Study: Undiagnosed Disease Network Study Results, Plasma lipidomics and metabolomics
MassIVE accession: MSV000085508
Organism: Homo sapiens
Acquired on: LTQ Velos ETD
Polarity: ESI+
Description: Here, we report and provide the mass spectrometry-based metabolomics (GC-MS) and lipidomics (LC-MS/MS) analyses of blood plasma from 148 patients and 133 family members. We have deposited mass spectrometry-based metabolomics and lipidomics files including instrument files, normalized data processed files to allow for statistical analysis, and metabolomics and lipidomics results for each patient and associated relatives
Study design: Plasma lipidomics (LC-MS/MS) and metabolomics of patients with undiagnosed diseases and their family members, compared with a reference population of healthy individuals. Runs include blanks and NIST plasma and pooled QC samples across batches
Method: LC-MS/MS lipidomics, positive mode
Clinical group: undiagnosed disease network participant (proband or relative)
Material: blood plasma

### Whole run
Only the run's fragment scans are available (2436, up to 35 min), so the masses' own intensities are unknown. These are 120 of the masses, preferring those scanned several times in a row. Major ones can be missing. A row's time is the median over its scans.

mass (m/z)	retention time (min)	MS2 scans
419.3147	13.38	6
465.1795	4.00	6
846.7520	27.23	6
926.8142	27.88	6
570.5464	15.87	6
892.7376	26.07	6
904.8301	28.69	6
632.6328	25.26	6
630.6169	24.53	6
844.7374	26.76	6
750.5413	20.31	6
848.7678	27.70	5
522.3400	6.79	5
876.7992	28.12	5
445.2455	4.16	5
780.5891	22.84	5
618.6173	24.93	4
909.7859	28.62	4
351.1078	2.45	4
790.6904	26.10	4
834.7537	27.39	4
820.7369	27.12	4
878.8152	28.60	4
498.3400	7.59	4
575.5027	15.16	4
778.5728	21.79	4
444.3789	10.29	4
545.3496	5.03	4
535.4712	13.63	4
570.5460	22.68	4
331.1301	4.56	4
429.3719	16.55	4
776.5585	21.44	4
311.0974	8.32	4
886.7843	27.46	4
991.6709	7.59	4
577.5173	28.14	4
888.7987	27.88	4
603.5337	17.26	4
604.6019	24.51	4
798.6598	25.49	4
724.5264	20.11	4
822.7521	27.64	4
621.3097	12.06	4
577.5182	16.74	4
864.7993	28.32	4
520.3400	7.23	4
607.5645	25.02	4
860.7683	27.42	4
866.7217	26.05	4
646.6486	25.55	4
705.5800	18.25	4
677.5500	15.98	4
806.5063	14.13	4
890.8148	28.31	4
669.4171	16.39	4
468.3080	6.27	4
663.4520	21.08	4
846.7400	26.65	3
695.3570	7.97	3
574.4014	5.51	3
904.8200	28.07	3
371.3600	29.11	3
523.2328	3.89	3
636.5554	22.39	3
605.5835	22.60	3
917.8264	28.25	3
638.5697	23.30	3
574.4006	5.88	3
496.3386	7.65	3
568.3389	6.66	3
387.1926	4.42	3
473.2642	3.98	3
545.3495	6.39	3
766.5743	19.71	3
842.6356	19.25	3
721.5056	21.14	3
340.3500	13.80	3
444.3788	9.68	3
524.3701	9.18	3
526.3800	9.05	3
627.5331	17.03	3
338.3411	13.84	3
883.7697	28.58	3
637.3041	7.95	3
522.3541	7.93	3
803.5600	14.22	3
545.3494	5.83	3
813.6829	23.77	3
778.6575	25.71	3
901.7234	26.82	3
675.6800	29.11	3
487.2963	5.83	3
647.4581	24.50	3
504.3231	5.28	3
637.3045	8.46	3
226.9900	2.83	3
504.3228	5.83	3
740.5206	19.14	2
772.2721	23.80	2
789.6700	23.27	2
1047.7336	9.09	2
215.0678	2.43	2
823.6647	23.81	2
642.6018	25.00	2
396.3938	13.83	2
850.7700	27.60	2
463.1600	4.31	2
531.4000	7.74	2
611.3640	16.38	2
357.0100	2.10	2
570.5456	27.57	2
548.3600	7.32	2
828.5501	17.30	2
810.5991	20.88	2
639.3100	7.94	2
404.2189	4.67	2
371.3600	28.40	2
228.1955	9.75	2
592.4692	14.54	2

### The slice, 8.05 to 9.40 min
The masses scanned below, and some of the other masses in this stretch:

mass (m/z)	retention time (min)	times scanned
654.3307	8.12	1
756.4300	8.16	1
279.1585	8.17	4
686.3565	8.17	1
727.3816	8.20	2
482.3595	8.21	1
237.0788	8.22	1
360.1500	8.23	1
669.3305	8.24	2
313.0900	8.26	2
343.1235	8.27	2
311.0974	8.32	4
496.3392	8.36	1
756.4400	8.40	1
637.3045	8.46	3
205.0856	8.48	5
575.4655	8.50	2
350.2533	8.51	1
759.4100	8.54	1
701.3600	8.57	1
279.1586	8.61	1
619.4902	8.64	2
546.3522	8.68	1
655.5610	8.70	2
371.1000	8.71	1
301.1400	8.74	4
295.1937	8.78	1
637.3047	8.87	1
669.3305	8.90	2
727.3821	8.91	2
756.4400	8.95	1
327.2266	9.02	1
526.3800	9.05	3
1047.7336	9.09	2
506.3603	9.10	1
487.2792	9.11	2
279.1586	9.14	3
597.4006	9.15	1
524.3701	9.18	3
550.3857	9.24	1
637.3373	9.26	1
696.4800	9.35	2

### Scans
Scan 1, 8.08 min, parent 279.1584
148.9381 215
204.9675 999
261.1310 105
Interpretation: The ion is C16H23O4+. This scan alone may not settle the call. Much of the strong signal is not assigned to this ion.

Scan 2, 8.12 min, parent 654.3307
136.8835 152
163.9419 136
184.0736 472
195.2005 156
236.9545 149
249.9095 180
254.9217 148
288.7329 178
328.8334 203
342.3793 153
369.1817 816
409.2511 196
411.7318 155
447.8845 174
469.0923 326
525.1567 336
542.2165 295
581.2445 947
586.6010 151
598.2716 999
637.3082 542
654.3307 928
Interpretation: Tentative composition C33H54NO8P2+. This scan alone may not settle the call. Estimated probability 0.79.
Peaks: m/z 163.9419 C3H2O4P2+•; m/z 184.0736 C5H15NO4P+; m/z 369.1817 C19H30O5P+; m/z 542.2165 C26H40O8P2+•; m/z 581.2445 C29H43O8P2+; m/z 598.2716 C29H46NO8P2+; m/z 654.3307 precursor

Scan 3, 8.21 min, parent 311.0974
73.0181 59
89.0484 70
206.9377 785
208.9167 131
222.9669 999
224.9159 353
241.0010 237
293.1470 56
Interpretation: Reads as siloxane background ion. This scan alone may not settle the call. Estimated probability 0.93.

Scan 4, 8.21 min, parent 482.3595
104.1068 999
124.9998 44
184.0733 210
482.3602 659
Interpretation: Likely the lipid LPC O-16:0 (C24H52NO6P, [M+H]+). Estimated probability 0.84.
Peaks: m/z 104.1068 C5H14NO+; m/z 124.9998 C2H6O4P+; m/z 184.0733 C5H15NO4P+; m/z 482.3602 precursor

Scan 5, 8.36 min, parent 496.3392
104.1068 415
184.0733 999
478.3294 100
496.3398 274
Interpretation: Level 3: LPC 16:0 | C24H50NO7P | [M+H]+.
Peaks: m/z 104.1068 C5H14NO+; m/z 184.0733 C5H15NO4P+; m/z 478.3294 C24H49NO6P+; m/z 496.3398 precursor

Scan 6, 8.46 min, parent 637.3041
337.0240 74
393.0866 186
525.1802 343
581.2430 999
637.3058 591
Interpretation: Tentatively CC(C)(C)c1ccc(OP2(=O)OCC3(CO2)COP(=O)(Oc2ccc(C(C)(C)C)cc2C(C)(C)C)OC3)c(C(C)(C)C)c1 (C33H50O8P2, [M+H]+). This scan alone may not settle the call. Estimated probability 0.58.
Peaks: m/z 337.0240 C11H15O8P2+; m/z 393.0866 C15H23O8P2+; m/z 525.1802 C25H35O8P2+; m/z 581.2430 C29H43O8P2+; m/z 637.3058 precursor
Possible structures for C33H50O8P2 [M+H]+ (probability): CC(C)(C)c1ccc(OP2(=O)OCC3(CO2)COP(=O)(Oc2ccc(C(C)(C)C)cc2C(C)(C)C)OC3)c(C(C)(C)C)c1, p=58%; none of these, p=42%

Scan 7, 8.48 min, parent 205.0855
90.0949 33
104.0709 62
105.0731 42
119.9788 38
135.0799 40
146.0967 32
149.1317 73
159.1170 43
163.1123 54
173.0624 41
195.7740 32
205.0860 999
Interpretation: Tentative composition C12H13O3+. This scan alone may not settle the call.

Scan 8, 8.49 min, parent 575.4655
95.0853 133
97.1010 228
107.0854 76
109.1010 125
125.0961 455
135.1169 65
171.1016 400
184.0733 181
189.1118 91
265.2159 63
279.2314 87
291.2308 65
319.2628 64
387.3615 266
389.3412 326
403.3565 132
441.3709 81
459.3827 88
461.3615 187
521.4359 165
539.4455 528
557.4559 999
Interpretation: The ion is C36H63O5+. Estimated probability 0.96.
Peaks: m/z 95.0853 C7H11+; m/z 97.1010 C7H13+; m/z 107.0854 C8H11+; m/z 109.1010 C8H13+; m/z 125.0961 C8H13O+; m/z 135.1169 C10H15+; m/z 171.1016 C9H15O3+; m/z 189.1118 C9H17O4+; m/z 265.2159 C17H29O2+; m/z 279.2314 C18H31O2+; m/z 291.2308 C19H31O2+; m/z 319.2628 C21H35O2+; m/z 387.3615 C27H47O+; m/z 389.3412 C26H45O2+; m/z 403.3565 C27H47O2+; m/z 441.3709 C30H49O2+; m/z 459.3827 C30H51O3+; m/z 461.3615 C29H49O4+; m/z 521.4359 C36H57O2+; m/z 539.4455 C36H59O3+; m/z 557.4559 C36H61O4+

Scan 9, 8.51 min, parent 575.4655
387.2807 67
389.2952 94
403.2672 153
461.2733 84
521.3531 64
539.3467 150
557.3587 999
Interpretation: The ion is C36H63O5+. This scan alone may not settle the call. Much of the strong signal is not assigned to this ion.

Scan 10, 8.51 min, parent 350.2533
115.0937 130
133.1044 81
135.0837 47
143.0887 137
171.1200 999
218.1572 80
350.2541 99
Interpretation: Tentative formulas, best first: C18H40NOS2+, score 0.16. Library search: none.

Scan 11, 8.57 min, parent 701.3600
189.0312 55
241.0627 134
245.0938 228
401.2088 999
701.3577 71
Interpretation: Tentative composition C35H59O10P2+. Estimated probability 0.75.
Peaks: m/z 189.0312 C7H10O4P+; m/z 241.0627 C11H14O4P+; m/z 245.0938 C11H18O4P+; m/z 401.2088 C20H34O6P+; m/z 701.3577 precursor

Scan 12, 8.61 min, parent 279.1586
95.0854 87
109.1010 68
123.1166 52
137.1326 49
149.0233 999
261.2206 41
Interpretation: Tentatively Dibutyl phthalate, CCCCOC(=O)c1ccccc1C(=O)OCCCC or a related isomer (C16H22O4, [M+H]+). Estimated probability 0.50.
Peaks: m/z 95.0854 C7H11+; m/z 109.1010 C8H13+; m/z 123.1166 C9H15+; m/z 137.1326 C10H17+; m/z 149.0233 C8H5O3+

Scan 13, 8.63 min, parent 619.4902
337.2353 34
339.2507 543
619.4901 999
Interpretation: Tentative composition C36H68NaO6+. Estimated probability 0.61.
Peaks: m/z 337.2353 C18H34NaO4+; m/z 339.2507 C18H36NaO4+; m/z 619.4901 precursor

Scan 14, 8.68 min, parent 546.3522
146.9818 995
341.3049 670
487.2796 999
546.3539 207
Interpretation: Likely the lipid LPC 18:0 (C26H54NO7P, [M+Na]+). Estimated probability 0.74.
Peaks: m/z 146.9818 C2H5NaO4P+; m/z 341.3049 C21H41O3+; m/z 487.2796 C23H45NaO7P+; m/z 546.3539 precursor

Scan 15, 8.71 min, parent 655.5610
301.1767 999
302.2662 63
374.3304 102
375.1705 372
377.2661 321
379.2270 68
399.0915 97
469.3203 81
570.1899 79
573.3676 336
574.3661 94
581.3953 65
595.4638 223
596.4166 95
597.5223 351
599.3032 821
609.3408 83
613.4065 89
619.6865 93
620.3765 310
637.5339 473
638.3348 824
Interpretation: Tentative composition C38H75N2O6+. This scan alone may not settle the call.

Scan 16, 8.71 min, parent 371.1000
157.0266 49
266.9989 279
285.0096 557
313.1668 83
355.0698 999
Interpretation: Reads as siloxane background ion. This scan alone may not settle the call. Estimated probability 0.93.

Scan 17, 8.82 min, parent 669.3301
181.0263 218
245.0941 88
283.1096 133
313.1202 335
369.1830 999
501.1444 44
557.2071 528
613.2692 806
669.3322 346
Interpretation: Losses from the precursor: C4H8 to 613.2692. Tentative formulas, best first: C34H55O9P2+, score 0.16. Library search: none.

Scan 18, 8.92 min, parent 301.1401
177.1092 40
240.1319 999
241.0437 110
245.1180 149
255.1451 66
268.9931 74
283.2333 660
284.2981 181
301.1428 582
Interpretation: Tentative composition C16H22NaO4+.

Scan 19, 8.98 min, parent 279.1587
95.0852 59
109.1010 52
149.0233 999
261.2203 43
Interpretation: Level 3: C16H22O4 | [M+H]+ | Dibutyl phthalate or isomer | CCCCOC(=O)c1ccccc1C(=O)OCCCC.
Peaks: m/z 95.0852 C7H11+; m/z 109.1010 C8H13+; m/z 149.0233 C8H5O3+

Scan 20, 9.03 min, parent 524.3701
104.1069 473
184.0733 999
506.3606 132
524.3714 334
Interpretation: Lipid: LPC 18:0 (C26H54NO7P, [M+H]+). The spectrum gives chain length, not branching or attachment site.
Peaks: m/z 104.1069 C5H14NO+; m/z 184.0733 C5H15NO4P+; m/z 506.3606 C26H53NO6P+; m/z 524.3714 precursor

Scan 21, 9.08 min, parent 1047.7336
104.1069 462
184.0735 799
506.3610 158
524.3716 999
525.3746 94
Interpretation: The ion is C52H109N2O14P2+. Estimated probability 0.99.
Peaks: m/z 104.1069 C5H14NO+; m/z 184.0735 C5H15NO4P+

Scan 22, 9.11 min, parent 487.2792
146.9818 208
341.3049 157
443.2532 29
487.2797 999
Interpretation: Likely formula C23H45O7P ([M+Na]+, ion C23H45NaO7P+). Estimated probability 0.90. Class: Glycerophospholipids.
Peaks: m/z 146.9818 C2H5NaO4P+; m/z 341.3049 C21H41O3+; m/z 443.2532 C21H41NaO6P+; m/z 487.2797 precursor
Possible structures for C23H45O7P [M+Na]+ (probability): CCCCCCCCCCCCCCCCCC(=O)OCC(O)COP1(=O)OCCO1 (in silico), p=19%; none of these, p=81%

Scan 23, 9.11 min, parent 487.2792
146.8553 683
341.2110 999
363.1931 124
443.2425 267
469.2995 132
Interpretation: Tentative composition C23H45NaO7P+. This scan alone may not settle the call.

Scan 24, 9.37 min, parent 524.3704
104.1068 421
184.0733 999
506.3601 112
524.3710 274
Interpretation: Level 3: LPC 18:0 | C26H54NO7P | [M+H]+.
Peaks: m/z 104.1068 C5H14NO+; m/z 184.0733 C5H15NO4P+; m/z 506.3601 C26H53NO6P+; m/z 524.3710 precursor

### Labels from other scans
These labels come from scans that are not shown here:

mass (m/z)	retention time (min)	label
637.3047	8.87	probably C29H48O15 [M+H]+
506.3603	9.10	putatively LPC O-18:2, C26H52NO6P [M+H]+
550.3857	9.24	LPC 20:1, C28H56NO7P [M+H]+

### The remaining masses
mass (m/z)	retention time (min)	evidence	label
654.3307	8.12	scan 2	tentatively C33H54NO8P2+
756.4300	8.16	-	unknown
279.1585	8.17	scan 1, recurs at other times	probably C16H23O4+ (the spectrum may be mixed) (perhaps background, or a peak's tail)
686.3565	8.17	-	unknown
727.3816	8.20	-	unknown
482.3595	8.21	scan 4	likely LPC O-16:0, C24H52NO6P [M+H]+
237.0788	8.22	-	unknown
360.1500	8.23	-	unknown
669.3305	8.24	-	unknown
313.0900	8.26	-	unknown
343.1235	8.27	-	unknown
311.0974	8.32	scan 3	probably a siloxane background ion
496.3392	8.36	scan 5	LPC 16:0, C24H50NO7P [M+H]+
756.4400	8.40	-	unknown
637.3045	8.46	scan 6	tentatively CC(C)(C)c1ccc(OP2(=O)OCC3(CO2)COP(=O)(Oc2ccc(C(C)(C)C)cc2C(C)(C)C)OC3)c(C(C)(C)C)c1, C33H50O8P2 [M+H]+, usually a lab contaminant
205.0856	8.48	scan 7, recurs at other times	tentatively C12H13O3+ (perhaps background, or a peak's tail)
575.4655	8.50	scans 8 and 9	C36H63O5+
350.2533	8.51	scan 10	unknown
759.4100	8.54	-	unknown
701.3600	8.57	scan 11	tentatively C35H59O10P2+
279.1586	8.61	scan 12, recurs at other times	tentatively Dibutyl phthalate or an isomer, C16H22O4 [M+H]+, usually a lab contaminant (perhaps background, or a peak's tail)
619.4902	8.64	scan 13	tentatively C36H68NaO6+
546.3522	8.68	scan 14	likely LPC 18:0, C26H54NO7P [M+Na]+
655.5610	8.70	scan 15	tentatively C38H75N2O6+
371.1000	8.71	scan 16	probably a siloxane background ion
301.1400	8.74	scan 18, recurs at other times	tentatively C16H22NaO4+ (perhaps background, or a peak's tail)
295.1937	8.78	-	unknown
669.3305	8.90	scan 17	unknown
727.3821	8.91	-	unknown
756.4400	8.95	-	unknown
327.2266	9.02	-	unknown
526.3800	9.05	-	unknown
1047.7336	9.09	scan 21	C52H109N2O14P2+
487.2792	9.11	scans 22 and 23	probably C23H45O7P [M+Na]+
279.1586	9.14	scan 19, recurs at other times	tentatively Dibutyl phthalate or an isomer, C16H22O4 [M+H]+, usually a lab contaminant (perhaps background, or a peak's tail)
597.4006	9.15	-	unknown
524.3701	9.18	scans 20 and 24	LPC 18:0, C26H54NO7P [M+H]+
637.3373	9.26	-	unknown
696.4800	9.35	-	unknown